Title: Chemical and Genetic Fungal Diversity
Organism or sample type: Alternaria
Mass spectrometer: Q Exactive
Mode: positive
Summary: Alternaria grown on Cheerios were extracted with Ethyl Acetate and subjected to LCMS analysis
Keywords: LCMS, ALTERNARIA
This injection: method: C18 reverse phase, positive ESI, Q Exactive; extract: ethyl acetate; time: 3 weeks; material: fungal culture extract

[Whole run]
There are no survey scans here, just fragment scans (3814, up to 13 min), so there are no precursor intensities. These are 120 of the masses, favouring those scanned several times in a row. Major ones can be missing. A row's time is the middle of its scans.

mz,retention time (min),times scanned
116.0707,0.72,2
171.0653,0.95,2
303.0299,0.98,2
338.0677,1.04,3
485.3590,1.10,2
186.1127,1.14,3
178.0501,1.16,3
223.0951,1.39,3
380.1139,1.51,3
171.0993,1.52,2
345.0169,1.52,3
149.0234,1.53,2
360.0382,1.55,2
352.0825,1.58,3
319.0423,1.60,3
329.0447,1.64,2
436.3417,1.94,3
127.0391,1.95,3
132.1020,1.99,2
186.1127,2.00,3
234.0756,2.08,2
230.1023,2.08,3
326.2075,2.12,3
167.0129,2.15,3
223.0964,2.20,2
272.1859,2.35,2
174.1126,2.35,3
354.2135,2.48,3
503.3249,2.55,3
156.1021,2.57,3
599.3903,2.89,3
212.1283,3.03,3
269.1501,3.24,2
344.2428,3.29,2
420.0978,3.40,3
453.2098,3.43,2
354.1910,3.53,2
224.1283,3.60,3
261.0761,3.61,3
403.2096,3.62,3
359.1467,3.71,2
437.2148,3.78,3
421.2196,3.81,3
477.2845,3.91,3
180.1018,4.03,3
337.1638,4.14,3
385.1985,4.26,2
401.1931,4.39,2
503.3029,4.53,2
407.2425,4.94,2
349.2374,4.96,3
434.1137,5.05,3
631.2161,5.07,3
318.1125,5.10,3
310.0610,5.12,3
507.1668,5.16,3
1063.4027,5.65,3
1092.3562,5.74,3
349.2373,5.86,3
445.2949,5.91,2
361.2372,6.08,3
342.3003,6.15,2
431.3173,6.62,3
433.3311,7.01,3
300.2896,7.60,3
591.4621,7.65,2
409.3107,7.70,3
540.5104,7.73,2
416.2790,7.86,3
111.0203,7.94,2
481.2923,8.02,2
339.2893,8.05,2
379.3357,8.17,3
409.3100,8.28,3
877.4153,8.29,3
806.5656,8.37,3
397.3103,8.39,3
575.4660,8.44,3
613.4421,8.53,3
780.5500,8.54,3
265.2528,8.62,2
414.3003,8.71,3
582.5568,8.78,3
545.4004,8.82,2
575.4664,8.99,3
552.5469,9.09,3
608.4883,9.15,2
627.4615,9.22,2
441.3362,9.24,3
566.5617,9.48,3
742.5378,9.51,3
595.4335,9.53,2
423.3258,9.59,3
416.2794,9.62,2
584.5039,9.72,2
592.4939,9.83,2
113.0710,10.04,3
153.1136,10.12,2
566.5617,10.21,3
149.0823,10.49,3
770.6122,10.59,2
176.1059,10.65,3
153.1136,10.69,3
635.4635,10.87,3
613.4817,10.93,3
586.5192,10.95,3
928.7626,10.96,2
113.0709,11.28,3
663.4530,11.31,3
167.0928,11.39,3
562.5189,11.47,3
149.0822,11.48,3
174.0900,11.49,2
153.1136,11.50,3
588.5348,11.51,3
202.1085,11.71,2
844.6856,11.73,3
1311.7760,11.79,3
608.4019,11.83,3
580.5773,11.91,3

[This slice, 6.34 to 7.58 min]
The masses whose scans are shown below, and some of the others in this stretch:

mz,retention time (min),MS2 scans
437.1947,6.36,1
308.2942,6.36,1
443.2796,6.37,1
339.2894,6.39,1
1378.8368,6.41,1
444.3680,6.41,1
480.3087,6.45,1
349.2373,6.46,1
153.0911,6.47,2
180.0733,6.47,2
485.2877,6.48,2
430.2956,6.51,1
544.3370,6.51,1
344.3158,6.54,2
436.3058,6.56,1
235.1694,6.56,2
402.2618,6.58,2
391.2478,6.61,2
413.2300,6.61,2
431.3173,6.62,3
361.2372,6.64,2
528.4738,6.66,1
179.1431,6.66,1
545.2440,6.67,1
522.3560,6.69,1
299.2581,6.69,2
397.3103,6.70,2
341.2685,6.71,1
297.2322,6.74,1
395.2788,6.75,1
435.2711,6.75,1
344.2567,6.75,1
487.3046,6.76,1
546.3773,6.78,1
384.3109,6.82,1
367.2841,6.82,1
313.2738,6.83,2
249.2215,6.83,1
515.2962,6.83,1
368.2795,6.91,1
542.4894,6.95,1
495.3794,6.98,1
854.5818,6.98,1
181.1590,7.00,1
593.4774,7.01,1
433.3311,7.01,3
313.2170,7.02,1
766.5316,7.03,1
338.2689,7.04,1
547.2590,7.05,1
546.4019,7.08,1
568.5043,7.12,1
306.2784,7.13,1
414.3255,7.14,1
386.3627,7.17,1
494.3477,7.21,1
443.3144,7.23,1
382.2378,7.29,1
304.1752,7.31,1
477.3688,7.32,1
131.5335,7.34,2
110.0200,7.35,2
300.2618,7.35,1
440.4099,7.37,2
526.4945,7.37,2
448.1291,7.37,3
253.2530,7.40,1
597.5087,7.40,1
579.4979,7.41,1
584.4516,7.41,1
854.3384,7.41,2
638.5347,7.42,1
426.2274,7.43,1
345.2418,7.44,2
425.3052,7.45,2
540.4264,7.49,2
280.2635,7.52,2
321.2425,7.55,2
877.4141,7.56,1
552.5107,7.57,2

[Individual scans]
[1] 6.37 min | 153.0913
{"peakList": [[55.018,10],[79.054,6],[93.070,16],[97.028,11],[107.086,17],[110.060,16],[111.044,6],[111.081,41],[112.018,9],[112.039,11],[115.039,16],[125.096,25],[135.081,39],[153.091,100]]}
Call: Ion formula C9H13O2+; adduct and structure open. Estimated probability 1.00.
Annotated peaks:
  55.018 C3H3O+
  79.054 C6H7+
  93.070 C7H9+
  97.028 C5H5O2+
  107.086 C8H11+
  111.044 C6H7O2+
  111.081 C7H11O+
  125.096 C8H13O+
  135.081 C9H11O+
  153.091 C9H13O2+ (precursor)

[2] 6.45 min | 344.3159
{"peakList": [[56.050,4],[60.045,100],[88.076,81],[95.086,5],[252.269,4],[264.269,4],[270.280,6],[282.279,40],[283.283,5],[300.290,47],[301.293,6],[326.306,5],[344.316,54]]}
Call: C20H42NO3+; most likely C20H41NO3 as [M+H]+. No structure assigned. Estimated probability 0.70.
Annotated peaks:
  56.050 C3H6N+
  60.045 C2H6NO+
  88.076 C4H10NO+
  95.086 C7H11+
  252.269 C17H34N+
  264.269 C18H34N+
  270.280 C17H36NO+
  282.279 C18H36NO+
  300.290 C18H38NO2+
  326.306 C20H40NO2+
  344.316 C20H42NO3+ (precursor)
Candidates for C20H41NO3 [M+H]+, with the chance of each:
  4-(hydroxymethyl)-2-methyl-6-tetradecyl-1,3-oxazinan-5-ol, CCCCCCCCCCCCCCC1OC(C)NC(CO)C1O: 0.39
  not listed: 0.61

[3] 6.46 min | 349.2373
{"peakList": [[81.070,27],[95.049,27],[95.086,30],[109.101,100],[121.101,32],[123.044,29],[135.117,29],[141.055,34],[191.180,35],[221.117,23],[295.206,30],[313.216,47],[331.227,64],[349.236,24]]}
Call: Ion formula C21H33O4+; adduct and structure open. Estimated probability 1.00. Class: Prenol lipids.
Annotated peaks:
  81.070 C6H9+
  95.049 C6H7O+
  95.086 C7H11+
  109.101 C8H13+
  121.101 C9H13+
  123.044 C7H7O2+
  135.117 C10H15+
  141.055 C7H9O3+
  191.180 C14H23+
  221.117 C13H17O3+
  295.206 C21H27O+
  313.216 C21H29O2+
  331.227 C21H31O3+
  349.236 C21H33O4+ (precursor)

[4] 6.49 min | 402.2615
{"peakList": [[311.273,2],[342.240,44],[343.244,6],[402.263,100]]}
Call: C22H37NNaO4+; most likely C22H37NO4 as [M+Na]+. No structure assigned. Estimated probability 0.90. Class: Prenol lipids.
Annotated peaks:
  342.240 C20H33NNaO2+
  402.263 C22H37NNaO4+ (precursor)

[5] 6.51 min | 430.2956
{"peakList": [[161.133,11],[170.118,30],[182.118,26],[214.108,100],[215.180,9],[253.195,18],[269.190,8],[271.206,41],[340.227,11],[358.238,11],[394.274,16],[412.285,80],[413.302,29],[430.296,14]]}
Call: C26H39NO4, [M+H]+: CCC(C)c1c(O)c(C(=O)C2C3C(C)CC(C)CC3C=CC2C2(C)OC2C)c(O)n1C or an isomer (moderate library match).
Annotated peaks:
  161.133 C12H17+
  170.118 C9H16NO2+
  182.118 C10H16NO2+
  214.108 C10H16NO4+
  215.180 C16H23+
  340.227 C22H30NO2+
  358.238 C22H32NO3+
  394.274 C26H36NO2+
  412.285 C26H38NO3+
  430.296 C26H40NO4+ (precursor)

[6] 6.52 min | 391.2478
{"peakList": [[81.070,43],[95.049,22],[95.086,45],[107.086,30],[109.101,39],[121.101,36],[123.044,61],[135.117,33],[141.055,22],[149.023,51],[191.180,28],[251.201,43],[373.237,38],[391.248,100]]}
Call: Ion formula C23H35O5+; adduct and structure open. Estimated probability 1.00.
Annotated peaks:
  81.070 C6H9+
  95.049 C6H7O+
  95.086 C7H11+
  107.086 C8H11+
  109.101 C8H13+
  121.101 C9H13+
  123.044 C7H7O2+
  135.117 C10H15+
  141.055 C7H9O3+
  149.023 C8H5O3+
  191.180 C14H23+
  251.201 C16H27O2+
  373.237 C23H33O4+
  391.248 C23H35O5+ (precursor)

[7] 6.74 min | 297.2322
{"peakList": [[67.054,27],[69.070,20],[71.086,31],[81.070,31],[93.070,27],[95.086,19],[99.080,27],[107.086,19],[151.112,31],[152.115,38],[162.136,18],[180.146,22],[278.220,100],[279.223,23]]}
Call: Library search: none. No formula scored well. Fragments with one fitting formula: 107.086 C8H11+, 95.086 C7H11+, 93.070 C7H9+, 81.070 C6H9+, 71.086 C5H11+, 69.070 C5H9+, 67.054 C5H7+.

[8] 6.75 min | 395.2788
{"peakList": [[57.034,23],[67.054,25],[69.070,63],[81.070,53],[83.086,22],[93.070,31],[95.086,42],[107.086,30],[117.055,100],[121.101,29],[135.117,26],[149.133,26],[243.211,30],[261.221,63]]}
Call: Ion formula C23H39O5+; adduct and structure open. Estimated probability 0.98. Class: Glycerolipids.
Annotated peaks:
  57.034 C3H5O+
  67.054 C5H7+
  69.070 C5H9+
  81.070 C6H9+
  83.086 C6H11+
  93.070 C7H9+
  95.086 C7H11+
  107.086 C8H11+
  117.055 C5H9O3+
  121.101 C9H13+
  135.117 C10H15+
  149.133 C11H17+
  243.211 C18H27+
  261.221 C18H29O+

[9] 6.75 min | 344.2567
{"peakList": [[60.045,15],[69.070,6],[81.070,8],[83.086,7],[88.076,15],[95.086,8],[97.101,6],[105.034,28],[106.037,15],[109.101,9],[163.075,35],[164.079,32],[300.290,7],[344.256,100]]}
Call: Tentatively the lipid NAE 18:3 (C20H35NO2, [M+Na]+). This ion alone may not settle the call. Estimated probability 0.73.
Annotated peaks:
  60.045 C2H6NO+
  69.070 C5H9+
  81.070 C6H9+
  83.086 C6H11+
  88.076 C4H10NO+
  95.086 C7H11+
  97.101 C7H13+
  105.034 C7H5O+
  109.101 C8H13+
  163.075 C10H11O2+
  344.256 C20H35NNaO2+ (precursor)

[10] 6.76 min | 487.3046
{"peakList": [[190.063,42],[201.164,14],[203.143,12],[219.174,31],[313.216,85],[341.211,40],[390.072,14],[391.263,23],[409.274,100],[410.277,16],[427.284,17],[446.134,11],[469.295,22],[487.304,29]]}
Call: C29H43O6+; most likely C29H42O6 as [M+H]+. No structure assigned. Estimated probability 0.82.
Annotated peaks:
  190.063 C11H10O3+•
  201.164 C15H21+
  203.143 C14H19O+
  219.174 C15H23O+
  313.216 C21H29O2+
  341.211 C22H29O3+
  391.263 C27H35O2+
  409.274 C27H37O3+
  427.284 C27H39O4+
  469.295 C29H41O5+
  487.304 C29H43O6+ (precursor)

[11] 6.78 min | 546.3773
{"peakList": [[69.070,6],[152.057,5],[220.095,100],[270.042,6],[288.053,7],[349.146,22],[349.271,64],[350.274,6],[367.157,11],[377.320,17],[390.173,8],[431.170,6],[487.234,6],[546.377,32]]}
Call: Ion formula C30H53NNaO6+; adduct and structure open. This ion alone may not settle the call. Estimated probability 0.90.
Annotated peaks:
  69.070 C5H9+
  220.095 C10H15NNaO3+
  349.271 C20H38NaO3+
  377.320 C28H41+
  546.377 C30H53NNaO6+ (precursor)

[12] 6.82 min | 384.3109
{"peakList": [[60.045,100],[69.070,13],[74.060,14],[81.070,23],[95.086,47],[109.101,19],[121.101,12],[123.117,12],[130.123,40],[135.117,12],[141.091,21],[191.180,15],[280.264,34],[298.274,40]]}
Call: Ion formula C22H42NO4+; adduct and structure open. Estimated probability 0.99.
Annotated peaks:
  69.070 C5H9+
  81.070 C6H9+
  95.086 C7H11+
  109.101 C8H13+
  121.101 C9H13+
  123.117 C9H15+
  135.117 C10H15+
  141.091 C8H13O2+
  191.180 C14H23+
  280.264 C18H34NO+
  298.274 C18H36NO2+

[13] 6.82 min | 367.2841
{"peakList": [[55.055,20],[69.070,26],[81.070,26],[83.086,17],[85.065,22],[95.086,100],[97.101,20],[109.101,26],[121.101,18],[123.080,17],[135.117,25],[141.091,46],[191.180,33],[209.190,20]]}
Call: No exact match. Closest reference: MG 16:1 ([M+H-H2O]+ 311.2581), shifted by +56.0262 (+C3H4O). That gives C22H39O4+. The formula is firmer than the structure.
Annotated peaks:
  55.055 C4H7+
  69.070 C5H9+
  81.070 C6H9+
  83.086 C6H11+
  85.065 C5H9O+
  95.086 C7H11+
  97.101 C7H13+
  109.101 C8H13+
  121.101 C9H13+
  123.080 C8H11O+
  135.117 C10H15+
  141.091 C8H13O2+

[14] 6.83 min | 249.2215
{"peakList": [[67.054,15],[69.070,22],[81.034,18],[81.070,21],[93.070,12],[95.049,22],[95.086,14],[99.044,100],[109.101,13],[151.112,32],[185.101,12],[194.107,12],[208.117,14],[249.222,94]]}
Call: Ion formula C17H29O+; adduct and structure open. Estimated probability 0.98.
Annotated peaks:
  67.054 C5H7+
  69.070 C5H9+
  81.034 C5H5O+
  81.070 C6H9+
  93.070 C7H9+
  95.049 C6H7O+
  95.086 C7H11+
  109.101 C8H13+
  151.112 C10H15O+
  249.222 C17H29O+ (precursor)

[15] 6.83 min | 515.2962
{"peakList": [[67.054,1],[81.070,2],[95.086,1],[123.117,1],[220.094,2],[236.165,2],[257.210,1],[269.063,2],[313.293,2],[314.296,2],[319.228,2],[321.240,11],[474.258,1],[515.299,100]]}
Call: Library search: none. No formula scored well. Fragments with one fitting formula: 123.117 C9H15+, 95.086 C7H11+, 81.070 C6H9+, 67.054 C5H7+.

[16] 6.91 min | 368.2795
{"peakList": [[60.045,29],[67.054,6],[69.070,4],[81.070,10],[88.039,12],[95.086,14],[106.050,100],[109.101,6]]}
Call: Ion formula C21H38NO4+; adduct and structure open. Estimated probability 1.00. Class: Carboxylic acids and derivatives.
Annotated peaks:
  60.045 C2H6NO+
  67.054 C5H7+
  69.070 C5H9+
  81.070 C6H9+
  88.039 C3H6NO2+
  95.086 C7H11+
  106.050 C3H8NO3+
  109.101 C8H13+

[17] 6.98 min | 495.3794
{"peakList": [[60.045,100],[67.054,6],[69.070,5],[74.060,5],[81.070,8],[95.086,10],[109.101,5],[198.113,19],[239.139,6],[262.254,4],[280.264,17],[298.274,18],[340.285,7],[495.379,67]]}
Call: C28H51N2O5+; most likely C28H50N2O5 as [M+H]+. No structure assigned. Estimated probability 0.76.
Annotated peaks:
  60.045 C2H6NO+
  67.054 C5H7+
  69.070 C5H9+
  74.060 C3H8NO+
  81.070 C6H9+
  95.086 C7H11+
  109.101 C8H13+
  198.113 C10H16NO3+
  239.139 C12H19N2O3+
  262.254 C18H32N+
  280.264 C18H34NO+
  298.274 C18H36NO2+
  340.285 C20H38NO3+
  495.379 C28H51N2O5+ (precursor)

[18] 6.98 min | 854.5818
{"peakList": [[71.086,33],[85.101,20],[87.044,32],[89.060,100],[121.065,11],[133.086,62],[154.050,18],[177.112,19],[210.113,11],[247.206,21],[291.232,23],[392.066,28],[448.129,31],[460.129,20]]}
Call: Ion formula C43H84NO15+; adduct and structure open. Estimated probability 0.93.
Annotated peaks:
  71.086 C5H11+
  85.101 C6H13+
  87.044 C4H7O2+
  89.060 C4H9O2+
  121.065 C8H9O+
  133.086 C6H13O3+
  154.050 C7H8NO3+
  177.112 C8H17O4+
  210.113 C11H16NO3+
  247.206 C17H27O+
  291.232 C19H31O2+
  392.066 C10H18NO15+
  448.129 C14H26NO15+
  460.129 C15H26NO15+

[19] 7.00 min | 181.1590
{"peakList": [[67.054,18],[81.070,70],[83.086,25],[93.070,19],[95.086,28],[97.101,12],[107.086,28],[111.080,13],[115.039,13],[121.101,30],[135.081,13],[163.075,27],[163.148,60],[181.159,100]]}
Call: Ion formula C12H21O+; adduct and structure open. Estimated probability 1.00.
Annotated peaks:
  67.054 C5H7+
  81.070 C6H9+
  83.086 C6H11+
  93.070 C7H9+
  95.086 C7H11+
  97.101 C7H13+
  107.086 C8H11+
  111.080 C7H11O+
  121.101 C9H13+
  163.148 C12H19+
  181.159 C12H21O+ (precursor)

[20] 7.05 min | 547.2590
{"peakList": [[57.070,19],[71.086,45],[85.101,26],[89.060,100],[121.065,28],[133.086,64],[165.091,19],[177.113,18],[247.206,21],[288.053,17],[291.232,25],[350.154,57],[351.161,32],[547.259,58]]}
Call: Best ion formula, uncertain: C35H35N2O4+. This spectrum alone may not be enough to confirm it. Estimated probability 0.58.
Annotated peaks:
  57.070 C4H9+
  71.086 C5H11+
  85.101 C6H13+
  121.065 C8H9O+
  165.091 C10H13O2+
  350.154 C25H20NO+
  351.161 C25H21NO+•
  547.259 C35H35N2O4+ (precursor)
Candidates for C35H34N2O4 [M+H]+, with the chance of each:
  O=C(NCCCCCNC(=O)OCC1c2ccccc2-c2ccccc21)OCC1c2ccccc2-c2ccccc21 (in silico): 0.12
  not listed: 0.88

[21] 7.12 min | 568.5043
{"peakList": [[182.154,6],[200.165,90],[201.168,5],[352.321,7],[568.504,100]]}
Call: Ion C33H66N3O4+; neutral C33H65N3O4, RDBE 3; structure open.
Annotated peaks:
  182.154 C11H20NO+
  200.165 C11H22NO2+
  352.321 C22H42NO2+
  568.504 C33H66N3O4+ (precursor)

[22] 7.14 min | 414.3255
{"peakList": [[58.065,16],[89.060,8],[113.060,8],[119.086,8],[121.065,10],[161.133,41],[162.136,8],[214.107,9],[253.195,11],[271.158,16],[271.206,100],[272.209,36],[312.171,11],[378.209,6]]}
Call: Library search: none. No formula scored well. Fragments with one fitting formula: 161.133 C12H17+, 121.065 C8H9O+, 119.086 C9H11+, 113.060 C6H9O2+, 89.060 C4H9O2+, 58.065 C3H8N+.

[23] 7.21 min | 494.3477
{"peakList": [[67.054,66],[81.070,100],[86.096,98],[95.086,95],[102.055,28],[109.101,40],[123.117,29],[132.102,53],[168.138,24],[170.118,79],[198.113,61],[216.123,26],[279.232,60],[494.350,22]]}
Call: Best ion formula, uncertain: C28H48NO6+. This ion alone may not settle the call. Estimated probability 0.60.
Annotated peaks:
  67.054 C5H7+
  81.070 C6H9+
  95.086 C7H11+
  109.101 C8H13+
  123.117 C9H15+
  168.138 C10H18NO+
  170.118 C9H16NO2+
  198.113 C10H16NO3+
  216.123 C10H18NO4+
  279.232 C18H31O2+
  494.350 C28H48NO6+ (precursor)

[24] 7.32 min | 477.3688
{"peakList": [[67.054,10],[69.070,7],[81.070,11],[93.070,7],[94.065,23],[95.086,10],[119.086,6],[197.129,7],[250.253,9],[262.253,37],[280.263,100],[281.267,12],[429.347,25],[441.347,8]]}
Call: Best ion formula, uncertain: C28H49N2O4+. Estimated probability 0.77.
Annotated peaks:
  67.054 C5H7+
  69.070 C5H9+
  81.070 C6H9+
  93.070 C7H9+
  94.065 C6H8N+
  95.086 C7H11+
  119.086 C9H11+
  197.129 C10H17N2O2+
  250.253 C17H32N+
  262.253 C18H32N+
  280.263 C18H34NO+
  429.347 C27H45N2O2+
  441.347 C28H45N2O2+

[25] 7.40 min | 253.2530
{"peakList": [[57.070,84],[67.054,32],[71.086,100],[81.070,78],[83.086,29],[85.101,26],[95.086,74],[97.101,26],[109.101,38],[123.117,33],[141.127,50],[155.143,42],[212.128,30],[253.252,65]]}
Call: Ion formula C17H33O+; adduct and structure open. Estimated probability 1.00.
Annotated peaks:
  57.070 C4H9+
  67.054 C5H7+
  71.086 C5H11+
  81.070 C6H9+
  83.086 C6H11+
  85.101 C6H13+
  95.086 C7H11+
  97.101 C7H13+
  109.101 C8H13+
  123.117 C9H15+
  141.127 C9H17O+
  155.143 C10H19O+
  253.252 C17H33O+ (precursor)

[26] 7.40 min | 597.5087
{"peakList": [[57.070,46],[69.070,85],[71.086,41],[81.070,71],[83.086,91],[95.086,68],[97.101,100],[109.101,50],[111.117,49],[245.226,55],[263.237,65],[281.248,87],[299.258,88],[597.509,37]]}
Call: Ion formula C36H69O6+; adduct and structure open. Estimated probability 0.92.
Annotated peaks:
  57.070 C4H9+
  69.070 C5H9+
  71.086 C5H11+
  81.070 C6H9+
  83.086 C6H11+
  95.086 C7H11+
  97.101 C7H13+
  109.101 C8H13+
  111.117 C8H15+
  245.226 C18H29+
  263.237 C18H31O+
  281.248 C18H33O2+
  299.258 C18H35O3+
  597.509 C36H69O6+ (precursor)

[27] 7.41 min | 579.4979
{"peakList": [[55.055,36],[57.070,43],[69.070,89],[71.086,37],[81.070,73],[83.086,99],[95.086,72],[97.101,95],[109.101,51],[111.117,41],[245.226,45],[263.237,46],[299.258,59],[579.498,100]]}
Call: Ion formula C36H67O5+; adduct and structure open. This ion alone may not settle the call. Estimated probability 0.95.
Annotated peaks:
  55.055 C4H7+
  57.070 C4H9+
  69.070 C5H9+
  71.086 C5H11+
  81.070 C6H9+
  83.086 C6H11+
  95.086 C7H11+
  97.101 C7H13+
  109.101 C8H13+
  111.117 C8H15+
  245.226 C18H29+
  263.237 C18H31O+
  299.258 C18H35O3+
  579.498 C36H67O5+ (precursor)

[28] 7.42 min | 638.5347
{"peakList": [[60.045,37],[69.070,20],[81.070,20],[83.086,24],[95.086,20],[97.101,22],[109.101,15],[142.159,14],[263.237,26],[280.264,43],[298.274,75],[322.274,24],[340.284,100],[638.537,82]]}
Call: Ion formula C38H72NO6+; adduct and structure open. This ion alone may not settle the call. Estimated probability 0.92.
Annotated peaks:
  60.045 C2H6NO+
  69.070 C5H9+
  81.070 C6H9+
  83.086 C6H11+
  95.086 C7H11+
  97.101 C7H13+
  109.101 C8H13+
  142.159 C9H20N+
  263.237 C18H31O+
  280.264 C18H34NO+
  298.274 C18H36NO2+
  322.274 C20H36NO2+
  340.284 C20H38NO3+
  638.537 C38H72NO6+ (precursor)

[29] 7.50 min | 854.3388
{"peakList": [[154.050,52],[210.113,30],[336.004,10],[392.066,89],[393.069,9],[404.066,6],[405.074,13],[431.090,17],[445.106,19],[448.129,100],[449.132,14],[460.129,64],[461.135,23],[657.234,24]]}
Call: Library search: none. No formula scored well. Fragments with one fitting formula: 154.050 C7H8NO3+.

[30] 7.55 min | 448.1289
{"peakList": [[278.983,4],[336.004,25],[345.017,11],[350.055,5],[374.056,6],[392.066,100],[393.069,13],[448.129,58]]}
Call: Likely metal adduct ion. Estimated probability 0.50.

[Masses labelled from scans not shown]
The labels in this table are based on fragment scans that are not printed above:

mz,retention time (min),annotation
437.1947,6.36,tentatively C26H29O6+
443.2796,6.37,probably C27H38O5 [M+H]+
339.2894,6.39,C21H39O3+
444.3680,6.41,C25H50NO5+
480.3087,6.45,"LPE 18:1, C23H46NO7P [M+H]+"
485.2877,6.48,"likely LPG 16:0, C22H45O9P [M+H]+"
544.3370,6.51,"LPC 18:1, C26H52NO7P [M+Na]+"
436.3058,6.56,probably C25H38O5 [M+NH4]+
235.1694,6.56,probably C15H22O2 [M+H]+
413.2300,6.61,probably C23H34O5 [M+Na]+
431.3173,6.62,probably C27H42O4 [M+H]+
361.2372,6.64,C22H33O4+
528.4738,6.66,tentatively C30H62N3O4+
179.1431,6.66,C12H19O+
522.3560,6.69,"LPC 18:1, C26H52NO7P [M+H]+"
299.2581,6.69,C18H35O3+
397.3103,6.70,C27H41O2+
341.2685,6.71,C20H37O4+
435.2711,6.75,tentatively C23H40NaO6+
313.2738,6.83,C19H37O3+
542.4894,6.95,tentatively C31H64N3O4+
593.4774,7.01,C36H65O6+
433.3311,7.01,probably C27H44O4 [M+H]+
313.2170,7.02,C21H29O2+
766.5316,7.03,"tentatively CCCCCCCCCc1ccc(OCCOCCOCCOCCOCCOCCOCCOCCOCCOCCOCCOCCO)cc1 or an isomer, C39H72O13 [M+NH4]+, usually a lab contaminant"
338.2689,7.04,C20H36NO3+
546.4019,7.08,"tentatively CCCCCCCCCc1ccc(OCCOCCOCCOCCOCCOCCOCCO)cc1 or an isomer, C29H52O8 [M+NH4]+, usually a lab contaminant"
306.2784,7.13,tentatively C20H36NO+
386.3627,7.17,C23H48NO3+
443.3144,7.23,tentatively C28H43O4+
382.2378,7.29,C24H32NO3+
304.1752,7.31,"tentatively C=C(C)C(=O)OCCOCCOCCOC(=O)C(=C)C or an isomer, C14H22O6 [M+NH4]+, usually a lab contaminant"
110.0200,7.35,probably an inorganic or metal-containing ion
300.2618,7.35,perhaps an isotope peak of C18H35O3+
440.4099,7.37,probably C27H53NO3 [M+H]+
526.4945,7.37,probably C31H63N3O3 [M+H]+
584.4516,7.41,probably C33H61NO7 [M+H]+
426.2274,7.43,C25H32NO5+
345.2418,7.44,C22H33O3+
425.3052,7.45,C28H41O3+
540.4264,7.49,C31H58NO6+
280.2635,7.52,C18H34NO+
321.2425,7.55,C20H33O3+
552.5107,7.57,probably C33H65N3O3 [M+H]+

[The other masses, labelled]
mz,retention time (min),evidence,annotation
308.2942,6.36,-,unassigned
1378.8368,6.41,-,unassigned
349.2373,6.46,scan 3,C21H33O4+
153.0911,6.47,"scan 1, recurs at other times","C9H13O2+ (perhaps background, or a peak's tail)"
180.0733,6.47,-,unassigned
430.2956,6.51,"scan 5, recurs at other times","tentatively CCC(C)c1c(O)c(C(=O)C2C3C(C)CC(C)CC3C=CC2C2(C)OC2C)c(O)n1C or an isomer, C26H39NO4 [M+H]+ (perhaps background, or a peak's tail)"
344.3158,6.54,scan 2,probably C20H41NO3 [M+H]+
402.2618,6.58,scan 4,probably C22H37NO4 [M+Na]+
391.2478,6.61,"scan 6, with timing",probably [M+H]+ of the molecule that gives 413.2300 (C23H34O5)
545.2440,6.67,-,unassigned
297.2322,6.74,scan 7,unassigned
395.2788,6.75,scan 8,C23H39O5+
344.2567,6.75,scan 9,"tentatively NAE 18:3, C20H35NO2 [M+Na]+"
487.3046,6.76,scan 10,probably C29H42O6 [M+H]+
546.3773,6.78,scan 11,probably C30H53NNaO6+
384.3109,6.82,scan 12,C22H42NO4+
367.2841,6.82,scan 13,C22H39O4+
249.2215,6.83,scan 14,C17H29O+
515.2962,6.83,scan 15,unassigned
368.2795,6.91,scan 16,C21H38NO4+
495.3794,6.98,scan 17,probably C28H50N2O5 [M+H]+
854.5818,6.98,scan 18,C43H84NO15+
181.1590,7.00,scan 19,C12H21O+
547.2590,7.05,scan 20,tentatively C35H35N2O4+
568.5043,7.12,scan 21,C33H66N3O4+
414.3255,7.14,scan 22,unassigned
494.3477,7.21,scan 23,tentatively C28H48NO6+
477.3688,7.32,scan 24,tentatively C28H49N2O4+
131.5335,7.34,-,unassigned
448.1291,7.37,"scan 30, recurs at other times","probably a metal adduct ion (perhaps background, or a peak's tail)"
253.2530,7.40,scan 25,C17H33O+
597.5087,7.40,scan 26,C36H69O6+
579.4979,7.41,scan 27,probably C36H67O5+
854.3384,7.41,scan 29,unassigned
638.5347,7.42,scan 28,probably C38H72NO6+
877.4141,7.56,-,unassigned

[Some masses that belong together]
- At 6.61 min, 2 masses probably come from one molecule, C23H34O5: 413.2300 [M+Na]+ and 391.2478 [M+H]+.